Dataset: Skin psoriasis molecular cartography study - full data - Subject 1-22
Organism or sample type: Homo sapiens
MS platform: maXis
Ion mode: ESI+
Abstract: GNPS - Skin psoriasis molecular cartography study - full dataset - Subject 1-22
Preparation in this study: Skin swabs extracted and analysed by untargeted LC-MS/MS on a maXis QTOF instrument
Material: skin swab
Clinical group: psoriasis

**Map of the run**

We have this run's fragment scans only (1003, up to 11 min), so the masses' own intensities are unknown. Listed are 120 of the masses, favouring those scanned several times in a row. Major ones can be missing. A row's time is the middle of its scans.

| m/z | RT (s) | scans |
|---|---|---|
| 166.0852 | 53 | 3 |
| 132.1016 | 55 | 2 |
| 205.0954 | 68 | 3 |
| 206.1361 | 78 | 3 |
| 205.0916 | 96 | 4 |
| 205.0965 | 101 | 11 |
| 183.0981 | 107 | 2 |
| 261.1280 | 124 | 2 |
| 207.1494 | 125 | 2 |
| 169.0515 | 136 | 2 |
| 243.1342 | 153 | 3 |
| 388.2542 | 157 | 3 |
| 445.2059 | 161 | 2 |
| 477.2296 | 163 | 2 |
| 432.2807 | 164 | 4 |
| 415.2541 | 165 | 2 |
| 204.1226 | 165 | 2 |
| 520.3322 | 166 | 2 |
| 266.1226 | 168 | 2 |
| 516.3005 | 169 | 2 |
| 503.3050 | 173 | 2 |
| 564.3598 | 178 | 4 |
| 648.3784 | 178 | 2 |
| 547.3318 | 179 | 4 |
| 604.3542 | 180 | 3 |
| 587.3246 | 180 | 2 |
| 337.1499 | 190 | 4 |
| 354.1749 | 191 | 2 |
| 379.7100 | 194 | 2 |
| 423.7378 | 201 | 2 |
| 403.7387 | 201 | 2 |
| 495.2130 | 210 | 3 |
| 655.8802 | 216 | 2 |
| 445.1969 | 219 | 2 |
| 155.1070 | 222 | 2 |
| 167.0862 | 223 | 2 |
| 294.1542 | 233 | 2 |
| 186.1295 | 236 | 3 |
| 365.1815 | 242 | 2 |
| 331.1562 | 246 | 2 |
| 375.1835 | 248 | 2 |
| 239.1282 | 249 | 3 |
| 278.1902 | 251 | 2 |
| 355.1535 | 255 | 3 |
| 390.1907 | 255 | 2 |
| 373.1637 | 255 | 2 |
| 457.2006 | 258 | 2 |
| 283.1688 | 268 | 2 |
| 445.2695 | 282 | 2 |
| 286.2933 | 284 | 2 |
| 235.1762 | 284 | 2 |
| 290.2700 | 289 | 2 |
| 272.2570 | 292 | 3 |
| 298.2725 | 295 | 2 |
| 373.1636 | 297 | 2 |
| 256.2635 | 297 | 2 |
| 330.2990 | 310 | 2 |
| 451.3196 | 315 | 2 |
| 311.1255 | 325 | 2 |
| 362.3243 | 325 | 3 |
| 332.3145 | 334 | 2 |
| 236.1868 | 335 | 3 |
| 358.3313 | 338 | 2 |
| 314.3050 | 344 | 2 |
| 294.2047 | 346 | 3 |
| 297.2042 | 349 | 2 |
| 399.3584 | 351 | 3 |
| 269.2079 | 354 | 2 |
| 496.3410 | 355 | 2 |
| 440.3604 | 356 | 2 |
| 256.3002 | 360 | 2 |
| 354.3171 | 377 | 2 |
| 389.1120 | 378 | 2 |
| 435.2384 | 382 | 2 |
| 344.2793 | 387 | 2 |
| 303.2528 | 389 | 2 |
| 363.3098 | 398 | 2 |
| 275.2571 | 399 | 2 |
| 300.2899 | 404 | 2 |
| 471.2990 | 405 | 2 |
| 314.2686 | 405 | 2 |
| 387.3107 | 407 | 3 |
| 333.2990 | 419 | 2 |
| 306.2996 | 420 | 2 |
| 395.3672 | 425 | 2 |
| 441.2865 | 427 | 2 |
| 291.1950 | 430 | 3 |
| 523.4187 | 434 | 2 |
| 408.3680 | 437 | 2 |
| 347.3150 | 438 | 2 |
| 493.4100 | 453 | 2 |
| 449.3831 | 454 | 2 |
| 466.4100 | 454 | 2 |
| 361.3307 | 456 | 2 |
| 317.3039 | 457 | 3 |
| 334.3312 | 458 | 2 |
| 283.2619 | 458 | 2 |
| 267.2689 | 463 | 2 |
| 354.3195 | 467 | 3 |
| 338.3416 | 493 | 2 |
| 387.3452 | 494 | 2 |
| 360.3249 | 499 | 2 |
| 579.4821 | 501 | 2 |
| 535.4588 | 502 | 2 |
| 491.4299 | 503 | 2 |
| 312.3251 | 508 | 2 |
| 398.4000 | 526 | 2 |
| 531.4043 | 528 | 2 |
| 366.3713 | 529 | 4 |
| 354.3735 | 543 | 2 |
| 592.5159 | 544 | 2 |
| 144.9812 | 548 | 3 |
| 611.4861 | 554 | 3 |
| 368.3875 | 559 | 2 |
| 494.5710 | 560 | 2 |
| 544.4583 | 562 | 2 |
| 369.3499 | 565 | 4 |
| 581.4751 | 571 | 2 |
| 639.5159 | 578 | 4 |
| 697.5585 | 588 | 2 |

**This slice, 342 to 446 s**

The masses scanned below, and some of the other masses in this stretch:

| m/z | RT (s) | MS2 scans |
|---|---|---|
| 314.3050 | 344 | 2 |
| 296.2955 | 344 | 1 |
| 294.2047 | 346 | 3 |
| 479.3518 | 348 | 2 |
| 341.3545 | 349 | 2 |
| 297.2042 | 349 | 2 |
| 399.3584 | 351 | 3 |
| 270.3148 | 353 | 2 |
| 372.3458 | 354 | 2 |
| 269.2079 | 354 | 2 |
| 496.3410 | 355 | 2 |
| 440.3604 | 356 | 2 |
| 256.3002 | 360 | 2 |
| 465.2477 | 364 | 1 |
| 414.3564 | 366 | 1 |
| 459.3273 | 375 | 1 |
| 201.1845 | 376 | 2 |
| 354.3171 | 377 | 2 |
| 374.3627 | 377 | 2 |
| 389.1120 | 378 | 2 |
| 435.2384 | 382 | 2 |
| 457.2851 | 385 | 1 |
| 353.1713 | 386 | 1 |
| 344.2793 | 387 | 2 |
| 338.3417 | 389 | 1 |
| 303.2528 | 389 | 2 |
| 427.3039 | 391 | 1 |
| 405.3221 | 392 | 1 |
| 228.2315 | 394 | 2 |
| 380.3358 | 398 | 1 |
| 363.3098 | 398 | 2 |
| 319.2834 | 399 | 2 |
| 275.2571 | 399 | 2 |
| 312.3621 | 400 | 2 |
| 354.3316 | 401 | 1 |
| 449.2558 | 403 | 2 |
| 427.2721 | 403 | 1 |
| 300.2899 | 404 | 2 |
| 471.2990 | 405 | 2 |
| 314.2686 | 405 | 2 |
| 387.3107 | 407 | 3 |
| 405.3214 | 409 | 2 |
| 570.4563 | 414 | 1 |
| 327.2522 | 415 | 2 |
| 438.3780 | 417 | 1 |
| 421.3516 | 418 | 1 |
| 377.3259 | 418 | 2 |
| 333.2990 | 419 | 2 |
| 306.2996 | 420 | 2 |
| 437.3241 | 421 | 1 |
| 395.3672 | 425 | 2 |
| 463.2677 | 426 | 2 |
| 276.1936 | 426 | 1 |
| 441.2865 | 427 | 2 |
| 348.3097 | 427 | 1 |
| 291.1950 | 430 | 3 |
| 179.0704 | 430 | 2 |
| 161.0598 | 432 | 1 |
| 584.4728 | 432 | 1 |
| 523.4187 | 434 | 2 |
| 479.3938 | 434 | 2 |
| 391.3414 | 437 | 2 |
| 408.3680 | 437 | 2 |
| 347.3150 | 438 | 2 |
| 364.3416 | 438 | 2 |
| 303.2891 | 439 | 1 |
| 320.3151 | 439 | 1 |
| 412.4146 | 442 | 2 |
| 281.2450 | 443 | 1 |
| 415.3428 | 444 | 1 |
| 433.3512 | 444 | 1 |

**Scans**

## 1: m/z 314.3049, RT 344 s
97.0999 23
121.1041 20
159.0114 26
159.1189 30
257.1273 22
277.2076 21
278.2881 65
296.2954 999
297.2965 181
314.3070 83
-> The ion is C19H40NO2+. This scan alone may not settle the call.
Fragment ions:
  m/z 314.3070 C19H40NO2+ precursor
  m/z 296.2954 C19H38NO+

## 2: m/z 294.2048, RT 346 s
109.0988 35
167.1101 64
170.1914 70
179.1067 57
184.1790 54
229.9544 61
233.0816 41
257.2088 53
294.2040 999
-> Best ion formula, uncertain: C17H28NO3+. This scan alone may not settle the call.

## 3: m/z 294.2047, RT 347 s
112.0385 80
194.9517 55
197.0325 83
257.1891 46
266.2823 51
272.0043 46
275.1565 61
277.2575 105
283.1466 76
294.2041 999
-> The ion is C15H29NNaO3+. This ion alone may not settle the call.

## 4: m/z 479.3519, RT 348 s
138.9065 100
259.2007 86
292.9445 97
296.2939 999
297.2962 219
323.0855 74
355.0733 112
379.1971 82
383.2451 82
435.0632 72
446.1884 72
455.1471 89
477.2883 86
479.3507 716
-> Likely CCCCCCCCCCCCCCCC(=O)NCCC[N+](C)(C)CC(O)CS(=O)(=O)[O-] or a close isomer (C24H50N2O5S, [M+H]+).
Fragment ions:
  m/z 479.3507 C24H51N2O5S+ precursor
  m/z 296.2939 C19H38NO+
  m/z 259.2007 C13H27N2O3+

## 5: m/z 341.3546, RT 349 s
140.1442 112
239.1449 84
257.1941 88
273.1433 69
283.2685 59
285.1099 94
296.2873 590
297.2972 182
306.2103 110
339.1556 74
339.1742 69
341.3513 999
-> The ion is C21H45N2O+. This scan alone may not settle the call.

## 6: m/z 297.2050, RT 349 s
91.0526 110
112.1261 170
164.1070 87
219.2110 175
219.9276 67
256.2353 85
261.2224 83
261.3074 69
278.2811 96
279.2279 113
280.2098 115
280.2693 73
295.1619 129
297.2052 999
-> The ion is C15H30NaO4+. This ion alone may not settle the call.

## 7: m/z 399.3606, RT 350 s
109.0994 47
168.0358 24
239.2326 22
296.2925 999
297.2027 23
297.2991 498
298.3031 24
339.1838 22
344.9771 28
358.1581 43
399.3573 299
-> Likely pendecamaine, CCCCCCCCCCCCCCCC(=O)NCCC[N+](C)(C)CC(=O)[O-] or a close isomer (C23H46N2O3, [M+H]+). This scan alone may not settle the call.
Fragment ions:
  m/z 399.3573 C23H47N2O3+ precursor
  m/z 296.2925 C19H38NO+

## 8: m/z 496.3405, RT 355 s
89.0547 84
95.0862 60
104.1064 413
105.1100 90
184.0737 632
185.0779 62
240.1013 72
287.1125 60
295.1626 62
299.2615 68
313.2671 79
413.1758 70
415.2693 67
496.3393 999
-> Level 3: LPC 16:0 | C24H50NO7P | [M+H]+. Branching and the place of the chain on the backbone are not determined.
Fragment ions:
  m/z 496.3393 C24H51NO7P+ precursor
  m/z 299.2615 C21H33N+•
  m/z 184.0737 C5H15NO4P+
  m/z 104.1064 C5H14NO+
  m/z 95.0862 C7H11+

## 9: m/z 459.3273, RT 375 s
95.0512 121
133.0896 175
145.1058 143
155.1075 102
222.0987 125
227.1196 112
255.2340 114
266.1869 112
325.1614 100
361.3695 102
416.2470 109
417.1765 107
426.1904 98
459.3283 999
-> Best ion formula, uncertain: C23H48NaO7+. This ion alone may not settle the call.

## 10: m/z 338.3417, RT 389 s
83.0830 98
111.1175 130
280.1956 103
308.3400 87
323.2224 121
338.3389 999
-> The ion is C22H44NO+.

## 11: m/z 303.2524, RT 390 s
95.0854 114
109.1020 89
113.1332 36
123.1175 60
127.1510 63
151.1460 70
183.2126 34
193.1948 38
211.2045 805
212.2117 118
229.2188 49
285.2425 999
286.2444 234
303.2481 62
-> C17H34O4, seen as [M+H]+: MG 14:0. Branching and the place of the chain on the backbone are not determined.
Fragment ions:
  m/z 285.2425 C17H33O3+
  m/z 211.2045 C14H27O+
  m/z 193.1948 C14H25+
  m/z 123.1175 C9H15+
  m/z 113.1332 C8H17+
  m/z 109.1020 C8H13+
  m/z 95.0854 C7H11+

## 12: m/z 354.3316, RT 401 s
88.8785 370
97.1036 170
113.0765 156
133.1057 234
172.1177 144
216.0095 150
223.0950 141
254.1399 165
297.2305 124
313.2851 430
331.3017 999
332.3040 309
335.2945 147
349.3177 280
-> Formula: undetermined. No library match.

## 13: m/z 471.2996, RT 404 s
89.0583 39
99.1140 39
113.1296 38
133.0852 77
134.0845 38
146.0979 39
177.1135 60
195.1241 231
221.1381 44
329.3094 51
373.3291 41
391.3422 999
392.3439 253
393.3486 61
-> Best ion formula, uncertain: C22H47O8S+. This scan alone may not settle the call.
Ranked candidates for C22H46O8S [M+H]+:
  CCCCCCCCCCCCCCOCCOCCOCCOCCOS(=O)(=O)O 0.27
  CCCCCCCCCCCCOCCOCCOCCOCC(CC)OS(=O)(=O)O 0.09
  CCCCCCCCCCOCCCOCCCOCCCOCCCOS(=O)(=O)O 0.04
  other 0.60
Fragment ions:
  m/z 391.3422 C22H47O5+
  m/z 373.3291 C22H45O4+
  m/z 221.1381 C10H21O5+
  m/z 133.0852 C6H13O3+

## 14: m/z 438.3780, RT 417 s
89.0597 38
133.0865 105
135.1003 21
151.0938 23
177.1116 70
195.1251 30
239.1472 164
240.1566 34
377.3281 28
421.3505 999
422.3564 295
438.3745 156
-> C23H52NO6+; most likely C23H48O6 as [M+NH4]+. No structure assigned. Likely class: Organooxygen compounds.
Ranked candidates for C23H48O6 [M+NH4]+:
  2-[2-[2-[2-(2-tridecoxyethoxy)ethoxy]ethoxy]ethoxy]ethanol, CCCCCCCCCCCCCOCCOCCOCCOCCOCCO 0.37
  CCCCCCCCCCC(C)COCCOCCOCCOCCOCCO (in silico) 0.03
  other 0.60
Fragment ions:
  m/z 438.3745 C23H52NO6+ precursor
  m/z 421.3505 C23H49O6+
  m/z 239.1472 C10H23O6+

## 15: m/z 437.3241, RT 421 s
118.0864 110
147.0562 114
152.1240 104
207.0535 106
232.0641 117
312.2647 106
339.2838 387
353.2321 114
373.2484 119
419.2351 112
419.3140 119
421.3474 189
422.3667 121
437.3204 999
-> Mass differences fit H2O to 419.3140. Fragments with one fitting formula: 118.0864 C5H12NO2+. Formula: undetermined. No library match.

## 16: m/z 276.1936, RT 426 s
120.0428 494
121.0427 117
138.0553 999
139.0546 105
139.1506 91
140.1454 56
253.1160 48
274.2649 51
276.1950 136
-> [M+H]+ of C17H25NO2, probably Menthyl anthranilate, CC1CCC(C(C)C)C(OC(=O)c2ccccc2N)C1. Likely class: Prenol lipids.
Ranked candidates for C17H25NO2 [M+H]+:
  Menthyl anthranilate, CC1CCC(C(C)C)C(OC(=O)c2ccccc2N)C1 0.74
  Citronellyl anthranilate, CC(C)=CCCC(C)CCOC(=O)c1ccccc1N 0.05
  other 0.21
Fragment ions:
  m/z 276.1950 C17H26NO2+ precursor
  m/z 139.0546 C11H7+
  m/z 138.0553 C7H8NO2+ (*OC(=O)c1ccccc1N)

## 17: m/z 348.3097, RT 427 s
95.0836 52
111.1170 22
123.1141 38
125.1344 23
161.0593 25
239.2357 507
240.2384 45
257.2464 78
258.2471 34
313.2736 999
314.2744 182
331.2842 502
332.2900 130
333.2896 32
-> Tentative: MG 16:0 (C19H38O4, [M+NH4]+).
Fragment ions:
  m/z 331.2842 C19H39O4+
  m/z 313.2736 C19H37O3+
  m/z 257.2464 C16H33O2+
  m/z 239.2357 C16H31O+

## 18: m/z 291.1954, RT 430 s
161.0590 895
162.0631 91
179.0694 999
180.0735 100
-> Octinoxate, CCCCC(CC)COC(=O)C=Cc1ccc(OC)cc1; C18H26O3, [M+H]+. No standard was run.
Ranked candidates for C18H26O3 [M+H]+:
  Octinoxate, CCCCC(CC)COC(=O)C=Cc1ccc(OC)cc1 1.00
  other 0.00
Fragment ions:
  m/z 179.0694 C10H11O3+ (*OC(=O)C=Cc1ccc(OC)cc1)
  m/z 161.0590 C10H9O2+ (*C(=O)C=Cc1ccc(OC)cc1)

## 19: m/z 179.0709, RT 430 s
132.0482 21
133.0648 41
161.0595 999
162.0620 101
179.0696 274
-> The ion is C10H11O3+. Possibly formed in the source.
Fragment ions:
  m/z 179.0696 C10H11O3+ precursor
  m/z 161.0595 C10H9O2+
  m/z 133.0648 C9H9O+

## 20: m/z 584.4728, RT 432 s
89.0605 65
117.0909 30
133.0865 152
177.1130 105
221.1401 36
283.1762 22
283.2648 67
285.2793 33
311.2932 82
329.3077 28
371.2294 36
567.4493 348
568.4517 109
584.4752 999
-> C30H66NO9+; most likely C30H62O9 as [M+NH4]+. No structure assigned. Likely class: Organooxygen compounds.
Ranked candidates for C30H62O9 [M+NH4]+:
  CCCCCCCCCCCCCCOCCOCCOCCOCCOCCOCCOCCOCCO 0.51
  other 0.49
Fragment ions:
  m/z 584.4752 C30H66NO9+ precursor
  m/z 567.4493 C30H63O9+
  m/z 371.2294 C16H35O9+
  m/z 311.2932 C20H39O2+
  m/z 285.2793 C18H37O2+
  m/z 283.1762 C12H27O7+
  m/z 221.1401 C13H19NO2+•
  m/z 177.1130 C8H17O4+
  m/z 133.0865 C6H13O3+
  m/z 117.0909 C6H13O2+
  m/z 89.0605 C4H9O2+

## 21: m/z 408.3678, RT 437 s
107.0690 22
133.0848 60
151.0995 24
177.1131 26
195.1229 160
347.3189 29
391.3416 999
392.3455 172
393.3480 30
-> Tentatively 2-[2-[2-(2-tetradecoxyethoxy)ethoxy]ethoxy]ethanol, CCCCCCCCCCCCCCOCCOCCOCCOCCO or a related isomer (C22H46O5, [M+NH4]+).
Fragment ions:
  m/z 391.3416 C22H47O5+
  m/z 195.1229 C8H19O5+

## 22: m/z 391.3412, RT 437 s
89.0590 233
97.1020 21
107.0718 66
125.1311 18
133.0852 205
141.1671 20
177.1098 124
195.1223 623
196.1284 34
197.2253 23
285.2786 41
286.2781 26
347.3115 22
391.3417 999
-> Elutes with scan 21, and the two masses fit one molecule, C22H46O5, as [M+NH4]+ there and [M+H]+ here. That would make the ion C22H47O5+.
Ranked candidates for C22H46O5 [M+H]+:
  2-[2-[2-(2-tetradecoxyethoxy)ethoxy]ethoxy]ethanol, CCCCCCCCCCCCCCOCCOCCOCCOCCO 0.48
  other 0.52
Fragment ions:
  m/z 391.3417 C22H47O5+ precursor
  m/z 285.2786 C18H37O2+
  m/z 195.1223 C8H19O5+

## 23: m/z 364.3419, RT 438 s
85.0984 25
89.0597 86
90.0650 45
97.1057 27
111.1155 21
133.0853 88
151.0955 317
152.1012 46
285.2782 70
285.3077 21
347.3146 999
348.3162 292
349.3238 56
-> C20H46NO4+; most likely C20H42O4 as [M+NH4]+. No structure assigned. Likely class: Organooxygen compounds.
Ranked candidates for C20H42O4 [M+NH4]+:
  2-[2-(2-tetradecoxyethoxy)ethoxy]ethanol, CCCCCCCCCCCCCCOCCOCCOCCO 0.47
  other 0.53
Fragment ions:
  m/z 347.3146 C20H43O4+
  m/z 285.2782 C18H37O2+
  m/z 151.0955 C6H15O4+

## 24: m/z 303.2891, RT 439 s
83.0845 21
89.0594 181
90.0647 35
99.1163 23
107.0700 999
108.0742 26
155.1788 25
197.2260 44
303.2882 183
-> Tentatively 2-(2-tetradecoxyethoxy)ethanol, CCCCCCCCCCCCCCOCCOCCO or a related isomer (C18H38O3, [M+H]+).
Fragment ions:
  m/z 303.2882 C18H39O3+ precursor
  m/z 197.2260 C14H29+
  m/z 107.0700 C4H11O3+

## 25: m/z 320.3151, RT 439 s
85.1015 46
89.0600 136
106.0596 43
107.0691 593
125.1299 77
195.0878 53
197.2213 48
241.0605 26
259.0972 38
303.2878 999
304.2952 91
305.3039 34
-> Appears at about the same time as scan 24, and together they fit one molecule, C18H38O3, as [M+H]+ there and [M+NH4]+ here. Tentatively 2-(2-tetradecoxyethoxy)ethanol, CCCCCCCCCCCCCCOCCOCCO or a related isomer (C18H38O3, [M+NH4]+).
Fragment ions:
  m/z 303.2878 C18H39O3+
  m/z 107.0691 C4H11O3+
  m/z 85.1015 C6H13+

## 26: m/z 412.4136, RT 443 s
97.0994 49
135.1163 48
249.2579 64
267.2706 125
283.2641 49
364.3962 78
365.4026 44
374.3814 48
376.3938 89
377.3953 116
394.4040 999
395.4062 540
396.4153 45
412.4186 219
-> C26H54NO2+; most likely C26H53NO2 as [M+H]+. No structure assigned.
Fragment ions:
  m/z 412.4186 C26H54NO2+ precursor
  m/z 394.4040 C26H52NO+
  m/z 376.3938 C26H50N+
  m/z 283.2641 C18H35O2+
  m/z 135.1163 C10H15+

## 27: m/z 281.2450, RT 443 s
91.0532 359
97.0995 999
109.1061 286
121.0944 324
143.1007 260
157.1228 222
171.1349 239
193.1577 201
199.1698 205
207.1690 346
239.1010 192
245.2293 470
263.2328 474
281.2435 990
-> Mass differences fit H2O to 263.2328. Formula: undetermined. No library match.

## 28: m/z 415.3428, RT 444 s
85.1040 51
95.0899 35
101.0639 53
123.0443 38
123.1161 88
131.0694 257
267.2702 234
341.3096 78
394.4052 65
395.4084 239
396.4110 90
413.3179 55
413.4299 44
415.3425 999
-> Best ion formula, uncertain: C24H47O5+. This scan alone may not settle the call.

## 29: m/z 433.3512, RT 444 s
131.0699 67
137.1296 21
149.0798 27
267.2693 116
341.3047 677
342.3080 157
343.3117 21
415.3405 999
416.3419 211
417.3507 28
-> Tentatively 3-(2,3-Dihydroxypropoxy)-2-hydroxypropyl stearate, CCCCCCCCCCCCCCCCCC(=O)OCC(O)COCC(O)CO or a related isomer (C24H48O6, [M+H]+). Likely class: Glycerolipids.
Ranked candidates for C24H48O6 [M+H]+:
  3-(2,3-Dihydroxypropoxy)-2-hydroxypropyl stearate, CCCCCCCCCCCCCCCCCC(=O)OCC(O)COCC(O)CO 0.34
  CC(C)CCCCCCCCCCCCCCC(=O)OCC(O)COCC(O)CO 0.11
  [2-(2,3-dihydroxypropoxy)-3-hydroxypropyl] octadecanoate, CCCCCCCCCCCCCCCCCC(=O)OCC(CO)OCC(O)CO 0.03
  other 0.52
Fragment ions:
  m/z 415.3405 C24H47O5+
  m/z 341.3047 C21H41O3+
  m/z 267.2693 C18H35O+
  m/z 131.0699 C6H11O3+

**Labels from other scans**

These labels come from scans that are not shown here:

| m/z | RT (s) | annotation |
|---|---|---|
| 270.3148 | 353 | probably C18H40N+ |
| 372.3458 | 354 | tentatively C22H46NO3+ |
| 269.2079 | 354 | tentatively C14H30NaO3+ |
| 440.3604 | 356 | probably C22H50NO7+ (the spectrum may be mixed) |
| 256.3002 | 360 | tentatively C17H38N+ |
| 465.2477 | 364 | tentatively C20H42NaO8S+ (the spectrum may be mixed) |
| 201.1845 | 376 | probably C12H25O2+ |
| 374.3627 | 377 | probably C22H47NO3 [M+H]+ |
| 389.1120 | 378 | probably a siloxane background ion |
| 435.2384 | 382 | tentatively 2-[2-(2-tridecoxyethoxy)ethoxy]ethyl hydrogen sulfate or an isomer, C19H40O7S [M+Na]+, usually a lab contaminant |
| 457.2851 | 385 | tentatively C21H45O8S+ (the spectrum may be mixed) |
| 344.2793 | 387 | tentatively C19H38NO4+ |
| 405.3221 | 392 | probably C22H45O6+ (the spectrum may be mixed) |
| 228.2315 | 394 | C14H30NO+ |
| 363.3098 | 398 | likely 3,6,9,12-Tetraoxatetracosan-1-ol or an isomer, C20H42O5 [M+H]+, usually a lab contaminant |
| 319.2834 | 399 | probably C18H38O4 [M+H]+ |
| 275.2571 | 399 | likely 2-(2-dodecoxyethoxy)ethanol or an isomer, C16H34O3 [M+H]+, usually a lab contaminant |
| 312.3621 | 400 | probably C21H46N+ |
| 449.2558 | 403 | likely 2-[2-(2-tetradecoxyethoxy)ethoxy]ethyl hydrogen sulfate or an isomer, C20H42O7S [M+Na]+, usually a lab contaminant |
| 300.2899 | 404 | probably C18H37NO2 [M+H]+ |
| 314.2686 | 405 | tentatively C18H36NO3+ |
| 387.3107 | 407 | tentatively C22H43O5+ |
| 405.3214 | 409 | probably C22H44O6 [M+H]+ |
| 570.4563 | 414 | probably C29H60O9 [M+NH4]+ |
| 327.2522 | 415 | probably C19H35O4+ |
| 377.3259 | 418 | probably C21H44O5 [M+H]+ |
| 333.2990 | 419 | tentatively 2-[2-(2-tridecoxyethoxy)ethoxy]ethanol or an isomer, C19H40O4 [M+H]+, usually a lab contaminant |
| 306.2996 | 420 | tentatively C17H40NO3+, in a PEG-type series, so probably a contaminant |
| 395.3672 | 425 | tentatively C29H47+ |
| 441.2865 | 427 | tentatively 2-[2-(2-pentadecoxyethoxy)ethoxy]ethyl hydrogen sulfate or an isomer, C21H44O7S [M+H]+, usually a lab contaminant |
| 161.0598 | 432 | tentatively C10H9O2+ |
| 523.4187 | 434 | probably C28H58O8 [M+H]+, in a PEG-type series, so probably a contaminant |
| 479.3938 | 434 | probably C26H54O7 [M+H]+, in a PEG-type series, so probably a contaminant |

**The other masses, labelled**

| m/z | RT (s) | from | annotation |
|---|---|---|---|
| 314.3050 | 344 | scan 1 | probably C19H40NO2+ |
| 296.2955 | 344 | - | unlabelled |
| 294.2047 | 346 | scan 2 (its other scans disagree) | tentatively C17H28NO3+ |
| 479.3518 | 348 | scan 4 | likely CCCCCCCCCCCCCCCC(=O)NCCC[N+](C)(C)CC(O)CS(=O)(=O)[O-] or an isomer, C24H50N2O5S [M+H]+, usually a lab contaminant |
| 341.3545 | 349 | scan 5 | probably C21H45N2O+ |
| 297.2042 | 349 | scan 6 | probably C15H30NaO4+ |
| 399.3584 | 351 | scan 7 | likely pendecamaine or an isomer, C23H46N2O3 [M+H]+, usually a lab contaminant |
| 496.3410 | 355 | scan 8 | LPC 16:0, C24H50NO7P [M+H]+ |
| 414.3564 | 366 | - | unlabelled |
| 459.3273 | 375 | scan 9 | tentatively C23H48NaO7+ |
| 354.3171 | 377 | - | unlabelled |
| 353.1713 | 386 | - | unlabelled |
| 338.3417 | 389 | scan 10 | probably C22H44NO+ |
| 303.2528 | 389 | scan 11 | putatively MG 14:0, C17H34O4 [M+H]+ |
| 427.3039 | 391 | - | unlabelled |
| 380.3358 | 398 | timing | probably [M+NH4]+ of the molecule that gives 363.3098 (likely 3,6,9,12-Tetraoxatetracosan-1-ol or an isomer), usually a lab contaminant |
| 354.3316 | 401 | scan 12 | unlabelled |
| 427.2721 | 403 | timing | probably [M+H]+ of the molecule that gives 449.2558 (C20H42O7S), usually a lab contaminant |
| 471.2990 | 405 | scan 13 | tentatively C22H47O8S+ |
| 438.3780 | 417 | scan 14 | probably C23H48O6 [M+NH4]+, in a PEG-type series, so probably a contaminant |
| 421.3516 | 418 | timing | probably [M+H]+ of the molecule that gives 438.3780 (C23H48O6), in a PEG-type series, so probably a contaminant |
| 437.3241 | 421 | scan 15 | unlabelled |
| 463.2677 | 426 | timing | probably [M+Na]+ of the molecule that gives 441.2865 (C21H44O7S), usually a lab contaminant |
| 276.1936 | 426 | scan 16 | likely Menthyl anthranilate, C17H25NO2 [M+H]+ |
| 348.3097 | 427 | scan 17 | tentatively MG 16:0 or an isomer, C19H38O4 [M+NH4]+ |
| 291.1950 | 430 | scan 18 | Octinoxate, C18H26O3 [M+H]+, usually a lab contaminant |
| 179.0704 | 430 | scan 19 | C10H11O3+ |
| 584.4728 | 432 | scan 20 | probably C30H62O9 [M+NH4]+ |
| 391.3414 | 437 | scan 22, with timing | probably [M+H]+ of the molecule that gives 408.3680 (C22H46O5), usually a lab contaminant |
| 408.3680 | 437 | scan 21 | tentatively 2-[2-[2-(2-tetradecoxyethoxy)ethoxy]ethoxy]ethanol or an isomer, C22H46O5 [M+NH4]+, usually a lab contaminant |
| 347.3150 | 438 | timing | probably [M+H]+ of the molecule that gives 364.3416 (C20H42O4) |
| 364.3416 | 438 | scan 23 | probably C20H42O4 [M+NH4]+ |
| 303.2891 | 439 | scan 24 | tentatively 2-(2-tetradecoxyethoxy)ethanol or an isomer, C18H38O3 [M+H]+, usually a lab contaminant |
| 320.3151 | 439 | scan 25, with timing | probably [M+NH4]+ of the molecule that gives 303.2891 (tentatively 2-(2-tetradecoxyethoxy)ethanol or an isomer), usually a lab contaminant |
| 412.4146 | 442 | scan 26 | probably C26H53NO2 [M+H]+ |
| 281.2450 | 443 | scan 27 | unlabelled |
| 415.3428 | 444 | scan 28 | tentatively C24H47O5+ |
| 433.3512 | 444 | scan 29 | tentatively 3-(2,3-Dihydroxypropoxy)-2-hydroxypropyl stearate or an isomer, C24H48O6 [M+H]+, usually a lab contaminant |

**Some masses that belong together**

- At 398 s, 2 masses probably come from one molecule, likely 3,6,9,12-Tetraoxatetracosan-1-ol or an isomer (C20H42O5), usually a lab contaminant: 363.3098 [M+H]+ and 380.3358 [M+NH4]+.
- At 403 s, 2 masses probably come from one molecule, likely 2-[2-(2-tetradecoxyethoxy)ethoxy]ethyl hydrogen sulfate or an isomer (C20H42O7S), usually a lab contaminant: 449.2558 [M+Na]+ and 427.2721 [M+H]+.
- At 417 s, 2 masses probably come from one molecule, C23H48O6, in a PEG-type series, so probably a contaminant: 438.3780 [M+NH4]+ and 421.3516 [M+H]+.
- At 427 s, 2 masses probably come from one molecule, tentatively 2-[2-(2-pentadecoxyethoxy)ethoxy]ethyl hydrogen sulfate or an isomer (C21H44O7S), usually a lab contaminant: 441.2865 [M+H]+ and 463.2677 [M+Na]+.
- At 437 s, 2 masses probably come from one molecule, tentatively 2-[2-[2-(2-tetradecoxyethoxy)ethoxy]ethoxy]ethanol or an isomer (C22H46O5), usually a lab contaminant: 408.3680 [M+NH4]+ and 391.3414 [M+H]+.
- At 438 s, 2 masses probably come from one molecule, C20H42O4: 364.3416 [M+NH4]+ and 347.3150 [M+H]+.
- At 439 s, 2 masses probably come from one molecule, tentatively 2-(2-tetradecoxyethoxy)ethanol or an isomer (C18H38O3), usually a lab contaminant: 303.2891 [M+H]+ and 320.3151 [M+NH4]+.